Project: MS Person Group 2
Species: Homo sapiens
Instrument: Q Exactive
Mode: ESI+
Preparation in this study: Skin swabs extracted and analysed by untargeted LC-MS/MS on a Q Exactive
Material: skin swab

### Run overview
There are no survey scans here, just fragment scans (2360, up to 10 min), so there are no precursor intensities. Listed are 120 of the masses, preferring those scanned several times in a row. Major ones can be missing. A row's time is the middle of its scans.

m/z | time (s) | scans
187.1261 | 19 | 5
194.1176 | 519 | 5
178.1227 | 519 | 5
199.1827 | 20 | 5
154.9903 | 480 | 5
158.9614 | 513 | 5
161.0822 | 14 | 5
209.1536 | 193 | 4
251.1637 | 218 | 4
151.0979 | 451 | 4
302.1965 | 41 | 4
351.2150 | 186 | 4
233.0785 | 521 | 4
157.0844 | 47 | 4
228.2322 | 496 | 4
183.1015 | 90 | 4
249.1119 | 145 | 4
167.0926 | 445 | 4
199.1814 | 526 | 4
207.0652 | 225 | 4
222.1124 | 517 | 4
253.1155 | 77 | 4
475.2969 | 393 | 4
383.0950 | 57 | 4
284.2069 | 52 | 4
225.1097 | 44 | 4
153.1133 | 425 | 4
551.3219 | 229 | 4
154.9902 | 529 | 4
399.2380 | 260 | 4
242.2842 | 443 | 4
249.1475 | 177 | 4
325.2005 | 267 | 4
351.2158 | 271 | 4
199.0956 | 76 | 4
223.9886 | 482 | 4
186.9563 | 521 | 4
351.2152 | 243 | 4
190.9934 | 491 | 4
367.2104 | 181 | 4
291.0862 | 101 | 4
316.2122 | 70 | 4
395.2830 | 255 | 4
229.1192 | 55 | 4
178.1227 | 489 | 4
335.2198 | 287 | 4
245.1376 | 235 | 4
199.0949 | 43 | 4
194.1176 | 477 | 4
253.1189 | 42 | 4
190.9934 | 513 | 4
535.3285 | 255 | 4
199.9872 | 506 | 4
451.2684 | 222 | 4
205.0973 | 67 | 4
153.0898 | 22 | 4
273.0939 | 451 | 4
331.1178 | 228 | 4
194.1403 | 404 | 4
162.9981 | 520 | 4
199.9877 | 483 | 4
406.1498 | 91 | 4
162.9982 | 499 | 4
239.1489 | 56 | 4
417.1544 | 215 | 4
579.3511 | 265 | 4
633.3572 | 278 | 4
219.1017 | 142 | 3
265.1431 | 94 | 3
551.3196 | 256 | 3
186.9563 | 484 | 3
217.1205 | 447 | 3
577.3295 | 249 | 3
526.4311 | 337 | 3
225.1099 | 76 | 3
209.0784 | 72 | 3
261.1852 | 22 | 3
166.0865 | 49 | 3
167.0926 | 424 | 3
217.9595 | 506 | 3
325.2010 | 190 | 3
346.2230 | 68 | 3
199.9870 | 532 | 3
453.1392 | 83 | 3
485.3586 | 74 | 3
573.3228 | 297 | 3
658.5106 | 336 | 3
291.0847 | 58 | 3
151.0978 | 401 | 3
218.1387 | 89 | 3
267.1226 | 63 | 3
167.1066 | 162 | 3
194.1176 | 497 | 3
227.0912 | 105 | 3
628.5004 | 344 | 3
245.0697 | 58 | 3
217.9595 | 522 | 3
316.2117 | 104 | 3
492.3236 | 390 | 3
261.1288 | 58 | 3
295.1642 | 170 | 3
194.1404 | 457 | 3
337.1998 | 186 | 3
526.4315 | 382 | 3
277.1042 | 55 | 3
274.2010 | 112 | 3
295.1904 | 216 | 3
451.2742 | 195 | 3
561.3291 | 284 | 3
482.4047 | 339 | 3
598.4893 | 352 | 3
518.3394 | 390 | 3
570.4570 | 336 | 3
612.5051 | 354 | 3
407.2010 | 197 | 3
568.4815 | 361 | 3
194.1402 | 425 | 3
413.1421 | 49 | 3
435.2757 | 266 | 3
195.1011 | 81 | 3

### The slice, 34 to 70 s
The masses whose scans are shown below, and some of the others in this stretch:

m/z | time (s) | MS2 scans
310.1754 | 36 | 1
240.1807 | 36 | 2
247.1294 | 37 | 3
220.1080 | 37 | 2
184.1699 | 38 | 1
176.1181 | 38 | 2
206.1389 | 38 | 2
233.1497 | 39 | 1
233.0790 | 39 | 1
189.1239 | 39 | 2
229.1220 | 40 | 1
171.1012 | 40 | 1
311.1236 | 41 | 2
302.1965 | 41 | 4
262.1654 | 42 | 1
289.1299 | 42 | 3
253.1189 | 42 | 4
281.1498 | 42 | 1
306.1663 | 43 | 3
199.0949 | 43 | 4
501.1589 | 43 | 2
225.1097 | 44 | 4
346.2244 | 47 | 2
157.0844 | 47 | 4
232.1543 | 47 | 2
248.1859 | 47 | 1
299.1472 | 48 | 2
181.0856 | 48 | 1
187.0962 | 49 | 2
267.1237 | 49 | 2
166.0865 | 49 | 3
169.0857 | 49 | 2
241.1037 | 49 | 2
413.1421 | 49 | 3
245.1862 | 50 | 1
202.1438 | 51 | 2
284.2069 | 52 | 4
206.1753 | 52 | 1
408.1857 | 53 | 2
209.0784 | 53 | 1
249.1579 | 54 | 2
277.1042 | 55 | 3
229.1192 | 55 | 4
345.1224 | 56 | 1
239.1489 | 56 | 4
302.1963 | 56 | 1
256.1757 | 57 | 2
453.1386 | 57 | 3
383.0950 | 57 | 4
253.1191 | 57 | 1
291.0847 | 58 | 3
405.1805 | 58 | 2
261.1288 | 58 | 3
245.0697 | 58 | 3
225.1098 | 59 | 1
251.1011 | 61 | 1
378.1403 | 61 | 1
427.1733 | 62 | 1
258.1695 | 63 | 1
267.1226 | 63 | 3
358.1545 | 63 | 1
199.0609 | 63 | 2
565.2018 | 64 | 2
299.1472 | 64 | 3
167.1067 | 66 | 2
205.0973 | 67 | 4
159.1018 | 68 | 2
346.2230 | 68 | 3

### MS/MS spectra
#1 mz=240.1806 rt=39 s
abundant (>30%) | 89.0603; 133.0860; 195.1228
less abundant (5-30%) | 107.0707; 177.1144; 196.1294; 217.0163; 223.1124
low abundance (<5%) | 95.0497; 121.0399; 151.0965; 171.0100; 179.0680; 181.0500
[M+NH4]+ of C10H22O5, probably 3,6,9,12-Tetraoxatetradecan-1-ol, CCOCCOCCOCCOCCO. Estimated probability 0.71. Class: Organooxygen compounds.
Assigned peaks:
- 89.0603 = C4H9O2+
- 107.0707 = C4H11O3+
- 151.0965 = C6H15O4+
- 195.1228 = C8H19O5+
Chance of each structure for C10H22O5 [M+NH4]+:
- 3,6,9,12-Tetraoxatetradecan-1-ol, CCOCCOCCOCCOCCO 71%
- something else 29%

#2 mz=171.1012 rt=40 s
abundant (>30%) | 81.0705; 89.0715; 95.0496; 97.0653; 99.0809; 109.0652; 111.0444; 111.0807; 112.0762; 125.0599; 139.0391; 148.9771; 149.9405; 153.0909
Neutral losses: H2O to 153.0909, C2H6O to 125.0599, C2H4O2 to 111.0807. Low-mass fragments fit 125.0599 C7H9O2+, 112.0762 C6H10NO+, 111.0807 C7H11O+, 111.0444 C6H7O2+, 109.0652 C7H9O+, 99.0809 C6H11O+, 97.0653 C6H9O+, 95.0496 C6H7O+, 81.0705 C6H9+. No formula scored well. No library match.

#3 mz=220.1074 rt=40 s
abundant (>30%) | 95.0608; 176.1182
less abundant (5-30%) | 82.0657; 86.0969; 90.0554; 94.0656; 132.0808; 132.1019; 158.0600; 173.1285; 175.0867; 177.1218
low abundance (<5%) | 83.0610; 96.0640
Likely formula C11H13N3O2 ([M+H]+, ion C11H14N3O2+). Estimated probability 0.78.
Assigned peaks:
- 82.0657 = C5H8N+
- 90.0554 = C3H8NO2+
- 94.0656 = C6H8N+
- 95.0608 = C5H7N2+
- 132.0808 = C9H10N+
- 158.0600 = C10H8NO+
- 175.0867 = C10H11N2O+
- 176.1182 = C10H14N3+

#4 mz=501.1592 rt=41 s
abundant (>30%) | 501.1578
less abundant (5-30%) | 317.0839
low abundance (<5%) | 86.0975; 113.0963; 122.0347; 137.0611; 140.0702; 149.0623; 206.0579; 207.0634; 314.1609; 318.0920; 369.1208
[M+Na]+ of C20H30O13; a weak lead is COc1cc(OC)c(OC2OC(COC3OCC(O)(CO)C3O)C(O)C(O)C2O)c(OC)c1 or something close to it. Estimated probability 0.51.
Assigned peaks:
- 113.0963 = C7H13O+
- 206.0579 = C11H10O4+•
- 317.0839 = C11H18NaO9+
- 501.1578 = C20H30NaO13+ precursor

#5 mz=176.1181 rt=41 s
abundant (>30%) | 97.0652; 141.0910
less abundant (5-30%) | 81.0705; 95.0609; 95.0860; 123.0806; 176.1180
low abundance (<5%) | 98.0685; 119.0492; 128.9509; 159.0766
The ion is C10H14N3+. A better scan would help confirm this. Much of the strong signal is not assigned to this ion.

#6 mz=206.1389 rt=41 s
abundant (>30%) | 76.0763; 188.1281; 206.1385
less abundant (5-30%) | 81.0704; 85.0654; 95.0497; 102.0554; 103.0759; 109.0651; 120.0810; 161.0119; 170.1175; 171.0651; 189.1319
[M+H]+ of C9H19NO4, probably Dexpanthenol, CC(C)(CO)C(O)C(=O)NCCCO. Estimated probability 0.79.
Assigned peaks:
- 76.0763 = C3H10NO+
- 81.0704 = C6H9+
- 85.0654 = C5H9O+
- 95.0497 = C6H7O+
- 102.0554 = C4H8NO2+
- 103.0759 = C5H11O2+
- 109.0651 = C7H9O+
- 120.0810 = C8H10N+
- 170.1175 = C9H16NO2+
- 188.1281 = C9H18NO3+
- 206.1385 = C9H20NO4+ precursor
Chance of each structure for C9H19NO4 [M+H]+:
- Dexpanthenol, CC(C)(CO)C(O)C(=O)NCCCO 79%
- something else 21%

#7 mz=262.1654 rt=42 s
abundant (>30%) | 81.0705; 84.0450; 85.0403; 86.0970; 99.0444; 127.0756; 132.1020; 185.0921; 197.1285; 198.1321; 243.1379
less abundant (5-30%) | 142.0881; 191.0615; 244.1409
Tentative composition C12H24NO5+. A better scan would help confirm this.

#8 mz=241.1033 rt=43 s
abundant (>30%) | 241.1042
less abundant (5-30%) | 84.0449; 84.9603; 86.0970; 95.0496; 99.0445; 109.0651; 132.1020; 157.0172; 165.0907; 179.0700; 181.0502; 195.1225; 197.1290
Low-mass fragments fit 99.0445 C5H7O2+. No formula scored well. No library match.

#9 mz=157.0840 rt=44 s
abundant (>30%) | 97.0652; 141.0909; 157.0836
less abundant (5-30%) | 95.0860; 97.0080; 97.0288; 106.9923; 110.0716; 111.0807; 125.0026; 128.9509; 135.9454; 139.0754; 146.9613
Tentative composition C6H14NaO3+. This spectrum alone may not be enough to confirm it.

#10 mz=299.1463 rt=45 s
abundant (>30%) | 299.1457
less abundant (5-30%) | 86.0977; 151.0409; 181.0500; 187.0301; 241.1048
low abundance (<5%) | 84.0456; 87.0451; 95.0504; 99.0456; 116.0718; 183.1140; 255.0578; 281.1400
No formula scored well. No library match.

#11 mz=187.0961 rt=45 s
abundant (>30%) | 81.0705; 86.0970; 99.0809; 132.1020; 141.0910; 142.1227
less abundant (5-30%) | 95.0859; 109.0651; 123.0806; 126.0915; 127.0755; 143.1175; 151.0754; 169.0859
Neutral losses: H2O to 169.0859, 2 H2O to 151.0754, CH2O2 to 141.0910, C2H4O2 to 127.0755. Low-mass fragments fit 141.0910 C8H13O2+, 127.0755 C7H11O2+, 126.0915 C7H12NO+, 109.0651 C7H9O+, 99.0809 C6H11O+, 95.0859 C7H11+, 81.0705 C6H9+. No formula scored well. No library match.

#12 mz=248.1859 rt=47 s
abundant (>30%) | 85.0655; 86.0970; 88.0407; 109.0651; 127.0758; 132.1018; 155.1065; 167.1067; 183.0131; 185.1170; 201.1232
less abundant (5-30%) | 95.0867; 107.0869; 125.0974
Tentative composition C12H26NO4+. Estimated probability 0.78.
Assigned peaks:
- 85.0655 = C5H9O+
- 109.0651 = C7H9O+
- 127.0758 = C7H11O2+
- 155.1065 = C9H15O2+
- 167.1067 = C10H15O2+
- 185.1170 = C10H17O3+

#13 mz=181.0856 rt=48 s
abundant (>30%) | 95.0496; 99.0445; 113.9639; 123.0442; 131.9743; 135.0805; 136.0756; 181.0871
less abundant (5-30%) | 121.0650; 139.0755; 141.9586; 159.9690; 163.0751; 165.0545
Tentative composition C10H13O3+. Estimated probability 0.67.
Assigned peaks:
- 95.0496 = C6H7O+
- 99.0445 = C5H7O2+
- 121.0650 = C8H9O+
- 123.0442 = C7H7O2+
- 139.0755 = C8H11O2+
- 163.0751 = C10H11O2+
- 165.0545 = C9H9O3+
- 181.0871 = C10H13O3+ precursor

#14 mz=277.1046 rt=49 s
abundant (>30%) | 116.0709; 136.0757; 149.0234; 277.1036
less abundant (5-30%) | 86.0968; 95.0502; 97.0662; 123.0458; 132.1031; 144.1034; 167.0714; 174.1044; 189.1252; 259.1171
Low-mass fragments fit 136.0757 C8H10NO+, 116.0709 C5H10NO2+, 86.0968 C5H12N+. Often a marker: 136.0757 (tyrosine immonium), 86.0968 (leucine or isoleucine immonium); isomers are possible. No formula scored well. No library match.

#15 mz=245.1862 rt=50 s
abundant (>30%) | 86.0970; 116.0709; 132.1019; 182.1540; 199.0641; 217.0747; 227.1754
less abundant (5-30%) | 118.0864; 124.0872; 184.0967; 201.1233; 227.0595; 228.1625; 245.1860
Likely formula C12H24N2O3 ([M+H]+, ion C12H25N2O3+). Estimated probability 0.79.
Assigned peaks:
- 86.0970 = C5H12N+
- 116.0709 = C5H10NO2+
- 118.0864 = C5H12NO2+
- 132.1019 = C6H14NO2+
- 182.1540 = C11H20NO+
- 201.1233 = C9H17N2O3+
- 227.1754 = C12H23N2O2+
- 245.1860 = C12H25N2O3+ precursor

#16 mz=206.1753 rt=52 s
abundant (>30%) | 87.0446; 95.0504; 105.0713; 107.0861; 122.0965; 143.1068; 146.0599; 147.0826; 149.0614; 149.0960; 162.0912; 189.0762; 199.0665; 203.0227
Tentative composition C10H24NO3+. A better scan would help confirm this. Much of the strong signal is not assigned to this ion.

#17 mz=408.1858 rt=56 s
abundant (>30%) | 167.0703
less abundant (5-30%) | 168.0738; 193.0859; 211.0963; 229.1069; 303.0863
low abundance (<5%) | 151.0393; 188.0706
[M+NH4]+ of C17H26O10; a weak lead is COc1cc(CC(O)CO)cc(OC)c1OC1OC(CO)C(O)C(O)C1O or something close to it. Estimated probability 0.52.
Assigned peaks:
- 167.0703 = C9H11O3+
- 188.0706 = C11H10NO2+
- 193.0859 = C11H13O3+
- 211.0963 = C11H15O4+
- 229.1069 = C11H17O5+

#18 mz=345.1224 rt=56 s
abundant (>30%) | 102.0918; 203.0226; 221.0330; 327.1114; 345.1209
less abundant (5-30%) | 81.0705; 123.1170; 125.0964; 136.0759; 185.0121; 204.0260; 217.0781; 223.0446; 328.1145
Neutral losses: H2O to 327.1114. Low-mass fragments fit 136.0759 C8H10NO+, 123.1170 C9H15+, 102.0918 C5H12NO+, 81.0705 C6H9+. No formula scored well. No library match.

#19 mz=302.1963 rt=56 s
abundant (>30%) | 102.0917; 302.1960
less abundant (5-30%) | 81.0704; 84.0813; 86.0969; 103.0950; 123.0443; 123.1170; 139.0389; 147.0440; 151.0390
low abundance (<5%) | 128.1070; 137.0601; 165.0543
[M+H]+ of C15H27NO5, probably CC1(C)CC(OC(=O)CCC(=O)O)CC(C)(C)N1CCO. Estimated probability 0.71.
Assigned peaks:
- 81.0704 = C6H9+
- 84.0813 = C5H10N+ tetrahydropyridinium (piperidine type)
- 86.0969 = C5H12N+
- 102.0917 = C5H12NO+
- 123.0443 = C7H7O2+
- 123.1170 = C9H15+
- 128.1070 = C7H14NO+
- 137.0601 = C8H9O2+
- 139.0389 = C7H7O3+
- 147.0440 = C9H7O2+
- 151.0390 = C8H7O3+
- 165.0543 = C9H9O3+
- 302.1960 = C15H28NO5+ precursor
Chance of each structure for C15H27NO5 [M+H]+:
- CC1(C)CC(OC(=O)CCC(=O)O)CC(C)(C)N1CCO 71%
- something else 29%

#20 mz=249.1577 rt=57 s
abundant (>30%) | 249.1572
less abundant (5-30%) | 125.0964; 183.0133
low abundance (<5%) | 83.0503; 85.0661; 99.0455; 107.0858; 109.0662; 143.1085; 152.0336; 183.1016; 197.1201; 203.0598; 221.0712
Tentative composition C12H22N2NaO2+. A better scan would help confirm this.

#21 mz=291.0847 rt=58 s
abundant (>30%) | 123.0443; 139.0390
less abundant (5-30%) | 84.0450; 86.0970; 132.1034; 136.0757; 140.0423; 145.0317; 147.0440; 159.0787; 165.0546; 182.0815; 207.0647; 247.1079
Low-mass fragments fit 139.0390 C7H7O3+, 136.0757 C8H10NO+, 123.0443 C7H7O2+, 86.0970 C5H12N+, 84.0450 C4H6NO+. Often a marker: 136.0757 (tyrosine immonium); isomers are possible. No formula scored well. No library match.

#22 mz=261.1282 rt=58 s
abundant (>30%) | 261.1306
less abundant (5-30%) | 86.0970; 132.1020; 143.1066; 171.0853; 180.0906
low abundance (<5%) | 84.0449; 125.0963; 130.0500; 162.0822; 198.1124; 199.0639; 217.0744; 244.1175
Low-mass fragments fit 143.1066 C8H15O2+, 132.1020 C6H14NO2+, 130.0500 C5H8NO3+, 86.0970 C5H12N+, 84.0449 C4H6NO+. Often a marker: 86.0970 (leucine or isoleucine immonium), 84.0449 (glutamate or glutamine fragment); isomers are possible. No formula scored well. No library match.

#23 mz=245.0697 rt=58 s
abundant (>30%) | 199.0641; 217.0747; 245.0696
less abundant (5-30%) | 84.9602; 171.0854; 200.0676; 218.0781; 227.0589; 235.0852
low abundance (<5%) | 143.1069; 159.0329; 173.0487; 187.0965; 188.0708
Reads as metal adduct ion. Estimated probability 0.85.

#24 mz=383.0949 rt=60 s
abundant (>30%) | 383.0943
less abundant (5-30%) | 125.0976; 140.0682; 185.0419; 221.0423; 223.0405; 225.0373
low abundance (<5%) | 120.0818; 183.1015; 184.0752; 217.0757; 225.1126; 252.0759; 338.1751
Neutral losses: C6H10O5 to 221.0423. No formula scored well. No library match.

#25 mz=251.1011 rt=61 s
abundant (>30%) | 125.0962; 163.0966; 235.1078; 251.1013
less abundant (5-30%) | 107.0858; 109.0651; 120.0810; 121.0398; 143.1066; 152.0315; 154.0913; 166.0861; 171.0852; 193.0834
Tentative composition C10H16N2NaO4+. A better scan would help confirm this. Estimated probability 0.72.
Assigned peaks:
- 107.0858 = C8H11+
- 109.0651 = C7H9O+
- 120.0810 = C8H10N+
- 121.0398 = C6H5N2O+
- 143.1066 = C8H15O2+
- 152.0315 = C5H7NNaO3+
- 163.0966 = C7H15O4+
- 166.0861 = C9H12NO2+
- 193.0834 = C9H14NaO3+
- 251.1013 = C10H16N2NaO4+ precursor
Chance of each structure for C10H16N2O4 [M+Na]+:
- 3-(3,6-dioxo-5-propan-2-ylpiperazin-2-yl)propanoic acid, CC(C)C1NC(=O)C(CCC(=O)O)NC1=O 23%
- something else 77%

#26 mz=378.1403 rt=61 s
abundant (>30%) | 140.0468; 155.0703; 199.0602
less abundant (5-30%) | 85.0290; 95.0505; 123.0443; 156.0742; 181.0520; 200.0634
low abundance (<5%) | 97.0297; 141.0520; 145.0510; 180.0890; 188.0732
Glucosyringic acid, COc1cc(C(=O)O)cc(OC)c1OC1OC(CO)C(O)C(O)C1O or a close isomer (C15H20O10, [M+NH4]+). Estimated probability 0.94. Class: Tannins.
Assigned peaks:
- 85.0290 = C4H5O2+
- 123.0443 = C7H7O2+
- 140.0468 = C7H8O3+•
- 155.0703 = C8H11O3+
- 181.0520 = C12H7NO+•
- 199.0602 = C9H11O5+
Chance of each structure for C15H20O10 [M+NH4]+:
- Glucosyringic acid, COc1cc(C(=O)O)cc(OC)c1OC1OC(CO)C(O)C(O)C1O 40%
- Benzoic acid + 1O, 2MeO, O-Hex, COc1cc(C(=O)OC2OC(CO)C(O)C(O)C2O)cc(OC)c1O 12%
- something else 48%

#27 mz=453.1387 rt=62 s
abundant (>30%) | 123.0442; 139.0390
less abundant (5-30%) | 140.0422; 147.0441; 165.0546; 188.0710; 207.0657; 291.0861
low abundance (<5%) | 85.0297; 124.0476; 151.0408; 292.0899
[M+H]+ of C21H24O11; a weak lead is Catechin 7-O-glucopyranoside, OCC1OC(Oc2cc(O)c3c(c2)OC(c2ccc(O)c(O)c2)C(O)C3)C(O)C(O)C1O or something close to it. Estimated probability 0.50. Class: Flavonoids.
Assigned peaks:
- 123.0442 = C7H7O2+
- 139.0390 = C7H7O3+
- 147.0441 = C9H7O2+
- 165.0546 = C9H9O3+
- 207.0657 = C11H11O4+
- 291.0861 = C15H15O6+

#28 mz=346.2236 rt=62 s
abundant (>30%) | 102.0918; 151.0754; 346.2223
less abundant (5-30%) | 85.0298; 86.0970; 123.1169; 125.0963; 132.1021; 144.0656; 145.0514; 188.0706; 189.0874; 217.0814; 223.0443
Low-mass fragments fit 144.0656 C6H10NO3+, 132.1021 C6H14NO2+, 123.1169 C9H15+, 102.0918 C5H12NO+, 86.0970 C5H12N+. Candidate ion formulas, none certain: C17H32NO6+, score 0.09. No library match.

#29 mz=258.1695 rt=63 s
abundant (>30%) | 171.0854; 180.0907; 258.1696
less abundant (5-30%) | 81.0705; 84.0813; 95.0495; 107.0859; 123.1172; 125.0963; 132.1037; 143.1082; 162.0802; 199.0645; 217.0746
Tentative composition C13H24NO4+. This spectrum alone may not be enough to confirm it. Much of the strong signal is not assigned to this ion.

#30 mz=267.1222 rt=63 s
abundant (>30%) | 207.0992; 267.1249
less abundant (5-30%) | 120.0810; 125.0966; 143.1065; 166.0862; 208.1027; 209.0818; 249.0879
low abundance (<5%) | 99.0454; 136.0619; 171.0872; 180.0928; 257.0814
Low-mass fragments fit 143.1065 C8H15O2+, 136.0619 C5H6N5+, 120.0810 C8H10N+. Often a marker: 120.0810 (phenylalanine immonium); isomers are possible. No formula scored well. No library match.

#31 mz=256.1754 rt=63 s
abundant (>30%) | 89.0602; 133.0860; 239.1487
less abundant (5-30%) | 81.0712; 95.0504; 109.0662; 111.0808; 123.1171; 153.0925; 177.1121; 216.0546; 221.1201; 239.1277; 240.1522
[M+NH4]+ of C10H22O6, probably pentaethylene glycol, OCCOCCOCCOCCOCCO. Estimated probability 0.78. Class: Organooxygen compounds.
Assigned peaks:
- 89.0602 = C4H9O2+
- 111.0808 = C7H11O+
- 123.1171 = C9H15+
- 133.0860 = C6H13O3+
- 177.1121 = C8H17O4+
- 239.1487 = C10H23O6+
Chance of each structure for C10H22O6 [M+NH4]+:
- pentaethylene glycol, OCCOCCOCCOCCOCCO 78%
- something else 22%

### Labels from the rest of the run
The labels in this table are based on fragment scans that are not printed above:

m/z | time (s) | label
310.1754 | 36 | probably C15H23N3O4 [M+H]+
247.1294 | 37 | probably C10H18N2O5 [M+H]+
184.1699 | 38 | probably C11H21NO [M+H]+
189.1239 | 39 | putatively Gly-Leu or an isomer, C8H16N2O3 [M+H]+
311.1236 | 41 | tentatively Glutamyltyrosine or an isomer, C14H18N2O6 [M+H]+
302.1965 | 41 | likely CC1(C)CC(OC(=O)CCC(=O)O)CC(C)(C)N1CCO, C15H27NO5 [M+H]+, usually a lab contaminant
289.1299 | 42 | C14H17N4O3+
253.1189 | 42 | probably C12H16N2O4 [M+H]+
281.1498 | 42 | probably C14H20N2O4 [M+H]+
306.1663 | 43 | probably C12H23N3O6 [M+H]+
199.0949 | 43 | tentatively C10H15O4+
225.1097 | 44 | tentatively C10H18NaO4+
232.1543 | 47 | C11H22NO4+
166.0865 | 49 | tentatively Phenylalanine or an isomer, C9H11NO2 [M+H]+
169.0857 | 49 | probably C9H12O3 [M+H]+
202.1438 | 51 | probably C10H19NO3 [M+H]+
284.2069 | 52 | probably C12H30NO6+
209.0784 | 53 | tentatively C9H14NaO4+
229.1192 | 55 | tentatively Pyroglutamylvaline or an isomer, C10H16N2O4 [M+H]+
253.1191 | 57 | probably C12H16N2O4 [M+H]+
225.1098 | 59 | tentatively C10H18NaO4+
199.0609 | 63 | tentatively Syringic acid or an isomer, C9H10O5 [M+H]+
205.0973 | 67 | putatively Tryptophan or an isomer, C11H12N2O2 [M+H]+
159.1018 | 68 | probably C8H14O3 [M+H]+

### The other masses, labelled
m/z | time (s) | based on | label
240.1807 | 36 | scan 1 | likely 3,6,9,12-Tetraoxatetradecan-1-ol, C10H22O5 [M+NH4]+, usually a lab contaminant
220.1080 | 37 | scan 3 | probably C11H13N3O2 [M+H]+
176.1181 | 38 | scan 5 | probably C10H14N3+ (the spectrum may be mixed)
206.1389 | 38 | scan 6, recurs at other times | likely Dexpanthenol, C9H19NO4 [M+H]+ (perhaps background, or a peak's tail)
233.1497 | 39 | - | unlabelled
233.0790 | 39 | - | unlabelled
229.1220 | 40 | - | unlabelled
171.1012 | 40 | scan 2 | unlabelled
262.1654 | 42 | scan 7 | tentatively C12H24NO5+
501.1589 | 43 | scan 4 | tentatively COc1cc(OC)c(OC2OC(COC3OCC(O)(CO)C3O)C(O)C(O)C2O)c(OC)c1 or an isomer, C20H30O13 [M+Na]+
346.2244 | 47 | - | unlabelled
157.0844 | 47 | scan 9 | tentatively C6H14NaO3+
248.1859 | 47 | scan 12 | tentatively C12H26NO4+
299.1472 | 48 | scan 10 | unlabelled
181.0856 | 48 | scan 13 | tentatively C10H13O3+
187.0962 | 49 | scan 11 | unlabelled
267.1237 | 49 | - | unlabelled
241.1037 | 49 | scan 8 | unlabelled
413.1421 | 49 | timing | probably [M+Na]+ of the molecule that gives 408.1857 (tentatively COc1cc(CC(O)CO)cc(OC)c1OC1OC(CO)C(O)C(O)C1O or an isomer)
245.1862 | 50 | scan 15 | probably C12H24N2O3 [M+H]+
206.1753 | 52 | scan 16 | tentatively C10H24NO3+ (the spectrum may be mixed)
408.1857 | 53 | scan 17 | tentatively COc1cc(CC(O)CO)cc(OC)c1OC1OC(CO)C(O)C(O)C1O or an isomer, C17H26O10 [M+NH4]+
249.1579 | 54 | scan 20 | tentatively C12H22N2NaO2+
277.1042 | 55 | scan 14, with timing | probably [M+K]+ of the molecule that gives 256.1757 (likely pentaethylene glycol), usually a lab contaminant
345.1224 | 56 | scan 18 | unlabelled
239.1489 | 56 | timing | probably [M+H]+ of the molecule that gives 256.1757 (likely pentaethylene glycol), usually a lab contaminant
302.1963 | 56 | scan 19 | likely CC1(C)CC(OC(=O)CCC(=O)O)CC(C)(C)N1CCO, C15H27NO5 [M+H]+, usually a lab contaminant
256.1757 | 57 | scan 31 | likely pentaethylene glycol, C10H22O6 [M+NH4]+, usually a lab contaminant
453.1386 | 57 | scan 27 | tentatively Catechin 7-O-glucopyranoside or an isomer, C21H24O11 [M+H]+
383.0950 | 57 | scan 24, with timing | probably [M+Na]+ of the molecule that gives 378.1403 (Glucosyringic acid or an isomer)
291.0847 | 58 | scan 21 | unlabelled
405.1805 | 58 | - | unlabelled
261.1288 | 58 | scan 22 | unlabelled
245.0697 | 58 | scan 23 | probably a metal adduct ion
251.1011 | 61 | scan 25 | tentatively C10H16N2NaO4+
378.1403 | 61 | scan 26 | Glucosyringic acid or an isomer, C15H20O10 [M+NH4]+
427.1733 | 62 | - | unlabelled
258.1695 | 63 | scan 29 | tentatively C13H24NO4+ (the spectrum may be mixed)
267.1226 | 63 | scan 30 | unlabelled
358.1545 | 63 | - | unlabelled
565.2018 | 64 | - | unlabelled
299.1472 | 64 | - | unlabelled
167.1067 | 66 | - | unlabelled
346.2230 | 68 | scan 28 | unlabelled

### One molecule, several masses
- At 53 s, 2 masses probably come from one molecule, tentatively COc1cc(CC(O)CO)cc(OC)c1OC1OC(CO)C(O)C(O)C1O or an isomer (C17H26O10): 408.1857 [M+NH4]+ and 413.1421 [M+Na]+.
- At 57 s, 3 masses probably come from one molecule, likely pentaethylene glycol (C10H22O6), usually a lab contaminant: 256.1757 [M+NH4]+, 239.1489 [M+H]+ and 277.1042 [M+K]+.
- At 61 s, 2 masses probably come from one molecule, Glucosyringic acid or an isomer (C15H20O10): 378.1403 [M+NH4]+ and 383.0950 [M+Na]+.